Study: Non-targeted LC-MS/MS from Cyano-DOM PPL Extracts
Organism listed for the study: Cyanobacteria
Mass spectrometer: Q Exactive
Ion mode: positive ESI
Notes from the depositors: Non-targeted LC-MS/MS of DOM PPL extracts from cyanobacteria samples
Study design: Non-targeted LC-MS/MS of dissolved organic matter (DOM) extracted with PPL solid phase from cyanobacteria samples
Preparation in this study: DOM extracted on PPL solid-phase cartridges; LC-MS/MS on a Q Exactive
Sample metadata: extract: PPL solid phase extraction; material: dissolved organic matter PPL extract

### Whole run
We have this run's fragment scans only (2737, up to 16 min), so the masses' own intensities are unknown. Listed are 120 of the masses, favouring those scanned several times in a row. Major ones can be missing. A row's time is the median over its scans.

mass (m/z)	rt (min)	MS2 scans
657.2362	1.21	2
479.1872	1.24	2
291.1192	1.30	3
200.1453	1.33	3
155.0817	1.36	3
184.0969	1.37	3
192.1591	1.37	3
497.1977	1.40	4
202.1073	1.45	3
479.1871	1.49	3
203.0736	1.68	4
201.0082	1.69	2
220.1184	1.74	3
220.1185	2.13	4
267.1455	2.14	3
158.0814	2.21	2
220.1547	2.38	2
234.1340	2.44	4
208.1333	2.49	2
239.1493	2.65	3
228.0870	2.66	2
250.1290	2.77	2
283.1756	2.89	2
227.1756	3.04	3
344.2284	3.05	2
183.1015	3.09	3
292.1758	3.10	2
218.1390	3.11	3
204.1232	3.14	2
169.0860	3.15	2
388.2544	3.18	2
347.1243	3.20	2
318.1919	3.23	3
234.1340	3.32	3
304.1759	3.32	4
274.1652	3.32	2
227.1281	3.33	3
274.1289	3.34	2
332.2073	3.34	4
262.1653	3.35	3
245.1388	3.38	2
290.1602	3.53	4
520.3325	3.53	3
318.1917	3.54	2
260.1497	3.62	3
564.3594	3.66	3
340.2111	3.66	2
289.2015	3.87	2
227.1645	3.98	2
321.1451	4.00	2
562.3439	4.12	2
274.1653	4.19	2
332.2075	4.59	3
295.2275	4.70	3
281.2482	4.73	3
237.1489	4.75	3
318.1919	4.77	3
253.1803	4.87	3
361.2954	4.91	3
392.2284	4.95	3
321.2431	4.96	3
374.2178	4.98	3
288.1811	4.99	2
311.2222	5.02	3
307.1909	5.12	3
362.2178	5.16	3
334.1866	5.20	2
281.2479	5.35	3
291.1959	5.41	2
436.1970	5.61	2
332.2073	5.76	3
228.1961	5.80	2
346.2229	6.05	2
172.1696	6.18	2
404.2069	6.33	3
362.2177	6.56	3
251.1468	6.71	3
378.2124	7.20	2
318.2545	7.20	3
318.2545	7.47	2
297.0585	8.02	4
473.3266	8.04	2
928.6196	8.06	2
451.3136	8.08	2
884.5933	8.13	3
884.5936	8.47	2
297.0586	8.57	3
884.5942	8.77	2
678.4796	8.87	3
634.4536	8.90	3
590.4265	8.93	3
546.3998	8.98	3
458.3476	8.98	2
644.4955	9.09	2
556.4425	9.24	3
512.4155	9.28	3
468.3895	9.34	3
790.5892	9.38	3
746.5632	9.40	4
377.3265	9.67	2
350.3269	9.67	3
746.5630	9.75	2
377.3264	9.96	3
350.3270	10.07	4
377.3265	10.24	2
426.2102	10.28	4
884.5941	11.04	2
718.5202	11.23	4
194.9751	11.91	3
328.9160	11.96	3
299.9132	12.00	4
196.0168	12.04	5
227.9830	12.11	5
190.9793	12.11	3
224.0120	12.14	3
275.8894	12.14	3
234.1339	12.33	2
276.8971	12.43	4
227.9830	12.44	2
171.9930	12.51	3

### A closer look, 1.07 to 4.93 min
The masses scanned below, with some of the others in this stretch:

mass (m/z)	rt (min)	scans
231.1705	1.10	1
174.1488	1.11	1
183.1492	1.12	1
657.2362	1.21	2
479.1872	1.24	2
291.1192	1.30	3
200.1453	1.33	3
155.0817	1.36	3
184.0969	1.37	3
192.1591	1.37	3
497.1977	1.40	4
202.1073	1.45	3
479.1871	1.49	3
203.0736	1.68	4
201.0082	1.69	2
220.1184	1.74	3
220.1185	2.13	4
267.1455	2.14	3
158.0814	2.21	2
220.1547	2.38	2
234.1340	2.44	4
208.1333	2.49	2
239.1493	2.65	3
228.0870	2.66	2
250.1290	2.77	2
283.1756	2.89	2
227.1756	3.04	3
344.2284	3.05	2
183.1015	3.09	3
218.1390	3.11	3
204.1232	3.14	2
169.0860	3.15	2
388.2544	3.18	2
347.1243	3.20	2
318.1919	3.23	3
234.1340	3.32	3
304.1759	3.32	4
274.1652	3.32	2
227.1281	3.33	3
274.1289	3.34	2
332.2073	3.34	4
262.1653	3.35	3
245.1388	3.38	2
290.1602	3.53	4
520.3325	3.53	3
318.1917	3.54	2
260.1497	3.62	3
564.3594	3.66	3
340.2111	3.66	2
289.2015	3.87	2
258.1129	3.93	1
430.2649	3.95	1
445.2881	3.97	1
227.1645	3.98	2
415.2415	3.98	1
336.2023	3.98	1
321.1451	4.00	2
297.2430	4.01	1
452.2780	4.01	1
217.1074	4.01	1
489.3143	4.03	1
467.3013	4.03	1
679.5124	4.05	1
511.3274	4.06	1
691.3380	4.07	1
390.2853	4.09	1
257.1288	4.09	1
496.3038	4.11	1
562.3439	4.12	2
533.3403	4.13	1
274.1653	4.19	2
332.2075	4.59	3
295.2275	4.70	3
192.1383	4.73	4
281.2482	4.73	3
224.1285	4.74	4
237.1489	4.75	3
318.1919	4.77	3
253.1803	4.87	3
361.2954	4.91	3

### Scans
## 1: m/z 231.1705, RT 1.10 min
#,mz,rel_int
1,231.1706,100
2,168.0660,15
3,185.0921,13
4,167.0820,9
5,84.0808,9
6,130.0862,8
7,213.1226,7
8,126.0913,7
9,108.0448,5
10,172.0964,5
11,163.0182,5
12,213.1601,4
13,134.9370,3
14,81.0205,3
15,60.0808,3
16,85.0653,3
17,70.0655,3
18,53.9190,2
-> Precursor loses H2O to 213.1601, C3H9N to 172.0964. Fragments: 130.0862 C6H12NO2+, 126.0913 C7H12NO+, 84.0808 C5H10N+. Tentative composition C11H23N2O3+.

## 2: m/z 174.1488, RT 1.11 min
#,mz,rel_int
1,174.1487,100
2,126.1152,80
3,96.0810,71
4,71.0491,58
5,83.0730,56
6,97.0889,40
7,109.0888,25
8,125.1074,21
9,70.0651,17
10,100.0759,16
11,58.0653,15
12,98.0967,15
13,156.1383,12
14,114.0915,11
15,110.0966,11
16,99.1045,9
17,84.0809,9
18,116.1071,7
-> Precursor loses H2O to 156.1383. Likely formula C9H19NO2 ([M+H]+, ion C9H20NO2+). This scan alone may not settle the call.

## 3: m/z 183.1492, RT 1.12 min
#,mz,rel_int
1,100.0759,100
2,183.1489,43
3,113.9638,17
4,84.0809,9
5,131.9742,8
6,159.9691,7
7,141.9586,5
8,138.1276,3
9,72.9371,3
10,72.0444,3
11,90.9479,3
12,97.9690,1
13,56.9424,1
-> Composition C10H19N2O+; not identified further. This scan alone may not settle the call.

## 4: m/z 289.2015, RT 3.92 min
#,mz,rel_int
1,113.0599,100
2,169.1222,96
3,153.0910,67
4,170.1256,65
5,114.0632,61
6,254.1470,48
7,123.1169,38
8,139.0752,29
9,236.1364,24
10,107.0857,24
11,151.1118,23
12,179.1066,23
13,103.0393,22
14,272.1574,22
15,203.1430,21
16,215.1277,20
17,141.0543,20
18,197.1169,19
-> Tentative composition C15H29O5+.

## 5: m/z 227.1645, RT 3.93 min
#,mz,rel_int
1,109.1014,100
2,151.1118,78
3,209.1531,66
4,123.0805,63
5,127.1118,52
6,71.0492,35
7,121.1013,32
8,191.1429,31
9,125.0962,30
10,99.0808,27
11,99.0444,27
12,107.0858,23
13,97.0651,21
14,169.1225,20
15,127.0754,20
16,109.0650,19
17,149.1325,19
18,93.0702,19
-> Precursor loses H2O to 209.1531, 2 H2O to 191.1429. Likely formula C13H22O3 ([M+H]+, ion C13H23O3+).
Ranked candidates for C13H22O3 [M+H]+: 6,6-dimethyl-2,5,10-undecanetrione, CC(=O)CCCC(C)(C)C(=O)CCC(C)=O 0.19 | not listed 0.81

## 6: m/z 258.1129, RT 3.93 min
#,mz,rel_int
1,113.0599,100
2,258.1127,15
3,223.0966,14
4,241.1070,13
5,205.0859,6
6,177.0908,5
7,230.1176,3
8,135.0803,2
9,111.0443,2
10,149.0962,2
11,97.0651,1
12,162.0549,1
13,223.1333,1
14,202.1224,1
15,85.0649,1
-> Ranked ion formulas (unconfirmed): C15H16NO3+, score 0.78. Top candidate: [M+H]+ of C15H15NO3. Assuming C15H16NO3+: assigned product ions: 205.0859 C12H13O3+, 177.0908 C11H13O2+, 113.0599 C6H9O2+. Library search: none.

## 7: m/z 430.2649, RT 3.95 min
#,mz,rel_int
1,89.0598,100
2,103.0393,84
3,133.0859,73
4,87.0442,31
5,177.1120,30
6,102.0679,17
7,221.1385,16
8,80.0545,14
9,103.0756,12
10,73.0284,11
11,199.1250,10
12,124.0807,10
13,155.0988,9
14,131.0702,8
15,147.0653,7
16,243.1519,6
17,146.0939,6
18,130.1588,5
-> Likely formula C18H36O10 ([M+NH4]+, ion C18H40NO10+).
Ranked candidates for C18H36O10 [M+NH4]+: CCOC(=O)COCCOCCOCCOCCOCCOCCOCCO 0.06 | COC(=O)CCOCCOCCOCCOCCOCCOCCOCCO 0.06 | not listed 0.88

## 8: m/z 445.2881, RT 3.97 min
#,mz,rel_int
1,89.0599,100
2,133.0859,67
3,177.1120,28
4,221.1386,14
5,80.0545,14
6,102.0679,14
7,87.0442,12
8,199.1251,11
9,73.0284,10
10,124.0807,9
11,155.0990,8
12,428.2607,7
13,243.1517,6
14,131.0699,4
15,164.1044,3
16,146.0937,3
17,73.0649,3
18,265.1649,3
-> Fragments with one fitting formula: 89.0599 C4H9O2+, 87.0442 C4H7O2+, 73.0284 C3H5O2+. Possible markers: 89.0599 (polyethylene glycol unit). No formula scored well. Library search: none.

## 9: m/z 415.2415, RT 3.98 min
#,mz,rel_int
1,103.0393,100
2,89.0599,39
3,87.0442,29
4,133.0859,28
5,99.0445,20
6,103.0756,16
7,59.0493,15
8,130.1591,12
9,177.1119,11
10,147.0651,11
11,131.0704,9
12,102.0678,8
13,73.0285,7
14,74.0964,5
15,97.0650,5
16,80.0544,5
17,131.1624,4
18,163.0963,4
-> Fragments with one fitting formula: 103.0756 C5H11O2+, 103.0393 C4H7O3+, 99.0445 C5H7O2+, 89.0599 C4H9O2+, 87.0442 C4H7O2+. Possible markers: 89.0599 (polyethylene glycol unit). No formula scored well. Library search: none.

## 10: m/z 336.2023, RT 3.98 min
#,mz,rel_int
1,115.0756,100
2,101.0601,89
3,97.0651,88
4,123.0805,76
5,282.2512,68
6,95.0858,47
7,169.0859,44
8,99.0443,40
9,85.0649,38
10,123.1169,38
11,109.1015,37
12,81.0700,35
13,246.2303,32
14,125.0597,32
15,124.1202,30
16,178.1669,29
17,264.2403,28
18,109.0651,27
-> Composition C15H30NO7+; not identified further. This scan alone may not settle the call.

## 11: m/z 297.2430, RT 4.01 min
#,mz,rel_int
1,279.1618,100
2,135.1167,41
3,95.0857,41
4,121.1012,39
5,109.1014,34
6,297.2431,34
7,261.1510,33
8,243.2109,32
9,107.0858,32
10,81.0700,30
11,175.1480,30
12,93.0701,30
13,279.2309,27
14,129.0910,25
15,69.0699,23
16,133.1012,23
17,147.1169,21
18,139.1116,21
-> Precursor loses H2O to 279.2309, 3 H2O to 243.2109. Composition C18H33O3+; not identified further.

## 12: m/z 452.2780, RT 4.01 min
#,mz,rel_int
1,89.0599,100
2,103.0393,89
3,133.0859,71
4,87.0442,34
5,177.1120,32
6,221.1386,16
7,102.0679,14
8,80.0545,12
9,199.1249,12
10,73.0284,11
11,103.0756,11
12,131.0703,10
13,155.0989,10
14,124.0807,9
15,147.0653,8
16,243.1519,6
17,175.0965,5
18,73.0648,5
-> Ranked ion formulas (unconfirmed): C21H43NO7P+, score 0.53. Top candidate: [M+H]+ of C21H42NO7P. Assuming C21H43NO7P+: fragments: 133.0859 C6H13O3+, 103.0393 C4H7O3+, 89.0599 C4H9O2+, 87.0442 C4H7O2+. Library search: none.

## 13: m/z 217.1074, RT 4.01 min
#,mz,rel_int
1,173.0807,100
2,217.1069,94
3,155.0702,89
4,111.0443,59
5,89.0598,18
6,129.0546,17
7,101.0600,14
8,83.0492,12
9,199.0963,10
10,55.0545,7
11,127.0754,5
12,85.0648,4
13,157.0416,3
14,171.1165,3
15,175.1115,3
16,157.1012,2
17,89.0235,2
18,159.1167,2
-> Fragments: 173.0807 C8H13O4+, 155.0702 C8H11O3+, 129.0546 C6H9O3+, 111.0443 C6H7O2+, 101.0600 C5H9O2+, 89.0598 C4H9O2+. Likely formula C10H16O5 ([M+H]+, ion C10H17O5+).
Ranked candidates: Lactone G (AA-DEG), O=C1CCCCC(=O)OCCOCCO1 as [M+H]+ 0.29 | bis(2-hydroxyethyl) hexanedioate, O=C(CCCCC(=O)OCCO)OCCO as [M+H-H2O]+ 0.05 | not listed 0.66

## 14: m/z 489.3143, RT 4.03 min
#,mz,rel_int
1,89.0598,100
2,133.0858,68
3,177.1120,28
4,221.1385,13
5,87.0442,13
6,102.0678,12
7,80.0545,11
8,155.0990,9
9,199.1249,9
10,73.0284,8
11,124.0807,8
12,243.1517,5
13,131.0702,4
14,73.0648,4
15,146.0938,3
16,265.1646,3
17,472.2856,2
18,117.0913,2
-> Fragments with one fitting formula: 89.0598 C4H9O2+, 87.0442 C4H7O2+, 73.0284 C3H5O2+. Possible markers: 89.0598 (polyethylene glycol unit). No formula scored well. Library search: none.

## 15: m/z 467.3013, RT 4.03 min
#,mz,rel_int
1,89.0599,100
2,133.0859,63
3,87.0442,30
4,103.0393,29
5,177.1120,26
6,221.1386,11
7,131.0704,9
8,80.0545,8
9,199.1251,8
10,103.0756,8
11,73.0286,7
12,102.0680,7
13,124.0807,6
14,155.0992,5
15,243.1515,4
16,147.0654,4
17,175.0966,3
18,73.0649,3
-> Fragments with one fitting formula: 103.0756 C5H11O2+, 103.0393 C4H7O3+, 89.0599 C4H9O2+, 87.0442 C4H7O2+, 73.0286 C3H5O2+. Possible markers: 89.0599 (polyethylene glycol unit). Ranked ion formulas (unconfirmed): C26H43O7+, score 0.83. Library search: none.

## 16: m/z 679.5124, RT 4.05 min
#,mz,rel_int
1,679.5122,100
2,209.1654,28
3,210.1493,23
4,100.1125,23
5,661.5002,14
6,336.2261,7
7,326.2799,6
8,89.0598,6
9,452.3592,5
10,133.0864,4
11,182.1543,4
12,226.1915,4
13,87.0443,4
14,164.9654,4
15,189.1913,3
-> Precursor loses H2O to 661.5002. Fragments: 661.5002 C36H65N6O5+, 452.3592 C24H46N5O3+, 326.2799 C18H36N3O2+, 210.1493 C12H20NO2+, 209.1654 C12H21N2O+, 100.1125 C6H14N+. Likely formula C36H66N6O6 ([M+H]+, ion C36H67N6O6+).
Ranked candidates for C36H66N6O6 [M+H]+: O=C1CCCCC(=O)NCCCCCCNC(=O)CCCCC(=O)NCCCCCCNC(=O)CCCCC(=O)NCCCCCCN1 0.45 | O=C1CCCCCNC(=O)CCCCCNC(=O)CCCCCNC(=O)CCCCCNC(=O)CCCCCNC(=O)CCCCCN1 0.04 | not listed 0.51

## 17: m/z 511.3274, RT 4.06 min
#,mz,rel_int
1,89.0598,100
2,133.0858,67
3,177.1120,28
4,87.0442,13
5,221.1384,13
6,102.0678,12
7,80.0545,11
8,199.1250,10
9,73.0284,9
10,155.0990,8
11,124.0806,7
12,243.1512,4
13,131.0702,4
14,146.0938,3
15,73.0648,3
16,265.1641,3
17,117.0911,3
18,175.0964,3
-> Fragments with one fitting formula: 89.0598 C4H9O2+, 87.0442 C4H7O2+, 73.0284 C3H5O2+. Possible markers: 89.0598 (polyethylene glycol unit). No formula scored well. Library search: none.

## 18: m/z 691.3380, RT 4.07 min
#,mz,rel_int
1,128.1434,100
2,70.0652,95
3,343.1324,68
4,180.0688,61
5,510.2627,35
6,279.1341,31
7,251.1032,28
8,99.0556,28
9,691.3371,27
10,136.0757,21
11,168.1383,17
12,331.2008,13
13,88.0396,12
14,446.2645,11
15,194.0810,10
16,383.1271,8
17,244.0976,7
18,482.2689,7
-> [M+H]+ of C34H50N4O9S; a weak lead is Microginin 690, CCCCCCCC(N)C(O)C(=O)NC(Cc1ccc(O)cc1)C(=O)N(C)C(CC[S+](C)[O-])C(=O)NC(Cc1ccc(O)cc1)C(=O)O or something close to it. Class: Peptidomimetics.

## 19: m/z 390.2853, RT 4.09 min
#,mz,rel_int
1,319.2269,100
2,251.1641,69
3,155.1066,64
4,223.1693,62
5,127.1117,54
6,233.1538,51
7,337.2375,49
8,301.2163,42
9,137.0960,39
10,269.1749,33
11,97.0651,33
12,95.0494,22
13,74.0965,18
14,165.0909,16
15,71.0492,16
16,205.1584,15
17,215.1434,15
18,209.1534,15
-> Likely formula C20H36O6 ([M+NH4]+, ion C20H40NO6+). This scan alone may not settle the call.

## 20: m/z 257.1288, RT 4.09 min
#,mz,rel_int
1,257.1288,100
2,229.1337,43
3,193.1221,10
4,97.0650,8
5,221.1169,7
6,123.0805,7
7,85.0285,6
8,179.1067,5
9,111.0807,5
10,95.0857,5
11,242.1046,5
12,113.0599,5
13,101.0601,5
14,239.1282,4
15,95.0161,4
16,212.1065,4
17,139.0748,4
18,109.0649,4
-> Precursor loses CO to 229.1337. Tentative composition C15H17N2O2+. This spectrum alone may not be enough to confirm it.

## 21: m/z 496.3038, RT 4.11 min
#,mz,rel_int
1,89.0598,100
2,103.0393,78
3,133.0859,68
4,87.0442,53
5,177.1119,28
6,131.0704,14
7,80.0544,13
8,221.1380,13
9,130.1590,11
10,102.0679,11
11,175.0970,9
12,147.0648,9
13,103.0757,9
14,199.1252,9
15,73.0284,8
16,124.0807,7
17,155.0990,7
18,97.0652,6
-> Ranked ion formulas (unconfirmed): C23H47NO8P+, score 0.55. Top candidate: [M+H]+ of C23H46NO8P. Assuming C23H47NO8P+: assigned ions: 133.0859 C6H13O3+, 103.0393 C4H7O3+, 89.0598 C4H9O2+. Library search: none.

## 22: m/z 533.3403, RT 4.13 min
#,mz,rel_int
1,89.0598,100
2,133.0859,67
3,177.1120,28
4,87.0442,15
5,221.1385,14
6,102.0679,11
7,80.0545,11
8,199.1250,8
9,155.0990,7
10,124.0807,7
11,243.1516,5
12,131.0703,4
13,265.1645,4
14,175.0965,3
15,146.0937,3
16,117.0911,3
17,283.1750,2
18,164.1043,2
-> Fragments with one fitting formula: 89.0598 C4H9O2+, 87.0442 C4H7O2+. Possible markers: 89.0598 (polyethylene glycol unit). No formula scored well. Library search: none.

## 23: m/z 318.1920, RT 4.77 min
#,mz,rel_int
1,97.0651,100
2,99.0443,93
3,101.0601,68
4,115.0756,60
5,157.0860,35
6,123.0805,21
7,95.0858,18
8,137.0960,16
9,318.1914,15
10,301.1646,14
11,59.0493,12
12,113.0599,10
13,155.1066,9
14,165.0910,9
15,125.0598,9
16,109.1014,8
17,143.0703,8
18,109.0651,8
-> Composition C15H28NO6+; not identified further.

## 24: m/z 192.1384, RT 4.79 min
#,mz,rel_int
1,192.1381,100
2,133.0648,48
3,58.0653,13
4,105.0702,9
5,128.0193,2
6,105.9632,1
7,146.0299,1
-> Peaks explained: 133.0648 C9H9O+, 58.0653 C3H8N+. Composition C12H18NO+; not identified further.

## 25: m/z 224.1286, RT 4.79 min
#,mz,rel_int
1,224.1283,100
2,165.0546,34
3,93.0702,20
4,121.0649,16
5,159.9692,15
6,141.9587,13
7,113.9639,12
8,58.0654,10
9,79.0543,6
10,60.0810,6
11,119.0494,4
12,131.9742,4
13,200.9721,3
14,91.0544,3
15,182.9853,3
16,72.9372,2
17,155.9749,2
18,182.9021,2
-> Assigned ions: 165.0546 C9H9O3+, 121.0649 C8H9O+, 93.0702 C7H9+, 79.0543 C6H7+, 60.0810 C3H10N+, 58.0654 C3H8N+. Composition C12H18NO3+; not identified further.

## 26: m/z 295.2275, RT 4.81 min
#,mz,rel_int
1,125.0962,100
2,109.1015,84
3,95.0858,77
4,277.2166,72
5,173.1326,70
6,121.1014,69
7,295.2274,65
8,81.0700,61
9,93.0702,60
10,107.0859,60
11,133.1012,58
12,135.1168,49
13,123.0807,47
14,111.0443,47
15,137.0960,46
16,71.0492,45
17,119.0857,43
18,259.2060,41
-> Assigned product ions: 125.0962 C8H13O+, 109.1015 C8H13+. Composition C18H31O3+; not identified further.

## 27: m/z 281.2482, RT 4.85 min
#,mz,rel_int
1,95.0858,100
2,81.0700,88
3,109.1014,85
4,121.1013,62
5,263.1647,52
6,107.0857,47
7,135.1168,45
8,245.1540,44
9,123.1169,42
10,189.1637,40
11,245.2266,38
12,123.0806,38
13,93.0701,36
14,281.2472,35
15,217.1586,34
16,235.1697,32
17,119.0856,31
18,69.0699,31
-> Composition C18H33O2+; not identified further.

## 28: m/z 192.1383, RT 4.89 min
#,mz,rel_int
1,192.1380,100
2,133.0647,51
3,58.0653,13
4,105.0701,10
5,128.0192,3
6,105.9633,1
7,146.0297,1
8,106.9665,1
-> Assigned ions: 133.0647 C9H9O+, 105.0701 C8H9+, 58.0653 C3H8N+. Composition C12H18NO+; not identified further.

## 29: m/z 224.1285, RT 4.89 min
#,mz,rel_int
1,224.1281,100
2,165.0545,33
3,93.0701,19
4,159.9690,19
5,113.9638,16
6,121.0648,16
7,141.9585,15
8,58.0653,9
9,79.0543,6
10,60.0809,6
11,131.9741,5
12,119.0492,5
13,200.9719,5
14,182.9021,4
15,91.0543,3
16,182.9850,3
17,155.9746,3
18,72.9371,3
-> Assigned product ions: 165.0545 C9H9O3+, 121.0648 C8H9O+, 93.0701 C7H9+. Composition C12H18NO3+; not identified further.

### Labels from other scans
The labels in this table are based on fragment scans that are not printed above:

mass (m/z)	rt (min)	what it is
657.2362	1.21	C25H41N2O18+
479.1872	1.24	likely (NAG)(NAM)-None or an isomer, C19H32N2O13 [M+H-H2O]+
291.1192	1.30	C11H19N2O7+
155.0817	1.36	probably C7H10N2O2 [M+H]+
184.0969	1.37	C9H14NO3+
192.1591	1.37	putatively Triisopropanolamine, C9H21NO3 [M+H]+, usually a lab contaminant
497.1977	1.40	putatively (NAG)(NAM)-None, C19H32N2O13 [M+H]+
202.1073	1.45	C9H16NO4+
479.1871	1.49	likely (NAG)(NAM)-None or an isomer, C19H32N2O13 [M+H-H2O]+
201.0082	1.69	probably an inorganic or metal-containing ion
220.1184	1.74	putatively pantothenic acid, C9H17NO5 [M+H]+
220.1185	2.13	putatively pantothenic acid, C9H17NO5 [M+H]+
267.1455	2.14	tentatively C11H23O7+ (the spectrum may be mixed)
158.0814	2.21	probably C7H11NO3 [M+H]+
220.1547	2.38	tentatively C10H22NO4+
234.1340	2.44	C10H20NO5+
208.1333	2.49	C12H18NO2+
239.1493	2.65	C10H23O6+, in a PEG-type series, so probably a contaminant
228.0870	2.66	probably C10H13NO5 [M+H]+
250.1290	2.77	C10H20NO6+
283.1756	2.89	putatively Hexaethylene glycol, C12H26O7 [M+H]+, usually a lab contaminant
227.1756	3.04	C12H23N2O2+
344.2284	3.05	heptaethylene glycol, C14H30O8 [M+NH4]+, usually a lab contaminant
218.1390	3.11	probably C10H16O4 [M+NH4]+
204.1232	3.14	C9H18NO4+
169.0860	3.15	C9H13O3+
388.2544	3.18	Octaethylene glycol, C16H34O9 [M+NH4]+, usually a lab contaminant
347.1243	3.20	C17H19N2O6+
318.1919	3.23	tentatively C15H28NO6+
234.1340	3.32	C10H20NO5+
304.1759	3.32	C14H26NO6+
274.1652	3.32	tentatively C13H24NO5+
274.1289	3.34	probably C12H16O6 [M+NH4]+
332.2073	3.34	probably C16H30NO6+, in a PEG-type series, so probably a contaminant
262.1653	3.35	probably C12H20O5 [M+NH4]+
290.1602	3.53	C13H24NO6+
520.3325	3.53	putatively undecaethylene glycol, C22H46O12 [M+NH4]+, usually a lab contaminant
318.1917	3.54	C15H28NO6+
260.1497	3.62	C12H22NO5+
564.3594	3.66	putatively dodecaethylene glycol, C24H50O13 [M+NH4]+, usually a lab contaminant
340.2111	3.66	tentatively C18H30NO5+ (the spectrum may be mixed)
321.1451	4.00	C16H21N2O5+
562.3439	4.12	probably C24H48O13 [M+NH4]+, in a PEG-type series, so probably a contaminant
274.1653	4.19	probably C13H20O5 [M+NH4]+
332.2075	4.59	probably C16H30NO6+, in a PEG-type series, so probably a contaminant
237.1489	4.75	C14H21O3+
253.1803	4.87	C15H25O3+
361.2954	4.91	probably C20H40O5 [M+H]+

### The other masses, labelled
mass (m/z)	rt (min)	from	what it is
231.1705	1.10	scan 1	tentatively C11H23N2O3+
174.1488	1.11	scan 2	probably C9H19NO2 [M+H]+
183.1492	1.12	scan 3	probably C10H19N2O+
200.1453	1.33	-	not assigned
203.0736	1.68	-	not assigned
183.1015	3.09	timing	probably [M+H-H2O]+ of the molecule that gives 218.1390 (C10H16O4)
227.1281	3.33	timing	probably [M+H-H2O]+ of the molecule that gives 262.1653 (C12H20O5)
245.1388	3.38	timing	probably [M+H]+ of the molecule that gives 262.1653 (C12H20O5)
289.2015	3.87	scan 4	tentatively C15H29O5+
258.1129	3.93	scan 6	not assigned
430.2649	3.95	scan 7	probably C18H36O10 [M+NH4]+, in a PEG-type series, so probably a contaminant
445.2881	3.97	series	likely a PEG-type polymer or detergent, one of a series 44.026 Da apart in neutral mass
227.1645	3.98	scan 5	probably C13H22O3 [M+H]+
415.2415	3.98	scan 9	not assigned
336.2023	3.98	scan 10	probably C15H30NO7+
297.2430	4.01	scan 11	C18H33O3+
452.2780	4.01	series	likely a PEG-type polymer or detergent, one of a series 44.026 Da apart in neutral mass
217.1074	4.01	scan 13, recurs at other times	probably C10H16O5 [M+H]+ (perhaps background, or a peak's tail)
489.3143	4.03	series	likely a PEG-type polymer or detergent, one of a series 44.026 Da apart in neutral mass
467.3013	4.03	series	likely a PEG-type polymer or detergent, one of a series 44.026 Da apart in neutral mass
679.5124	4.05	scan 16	probably C36H66N6O6 [M+H]+
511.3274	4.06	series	likely a PEG-type polymer or detergent, one of a series 44.026 Da apart in neutral mass
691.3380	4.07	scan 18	tentatively Microginin 690 or an isomer, C34H50N4O9S [M+H]+
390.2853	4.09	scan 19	probably C20H36O6 [M+NH4]+
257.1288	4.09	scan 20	tentatively C15H17N2O2+
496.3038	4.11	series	likely a PEG-type polymer or detergent, one of a series 44.026 Da apart in neutral mass
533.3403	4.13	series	likely a PEG-type polymer or detergent, one of a series 44.026 Da apart in neutral mass
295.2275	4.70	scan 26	C18H31O3+
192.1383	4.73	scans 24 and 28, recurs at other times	C12H18NO+ (perhaps background, or a peak's tail)
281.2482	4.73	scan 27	C18H33O2+
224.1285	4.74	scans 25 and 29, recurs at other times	C12H18NO3+ (perhaps background, or a peak's tail)
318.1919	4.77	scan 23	C15H28NO6+

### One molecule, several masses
- At 3.11 min, 2 masses probably come from one molecule, C10H16O4: 218.1390 [M+NH4]+ and 183.1015 [M+H-H2O]+.
- At 3.35 min, 3 masses probably come from one molecule, C12H20O5: 262.1653 [M+NH4]+, 245.1388 [M+H]+ and 227.1281 [M+H-H2O]+.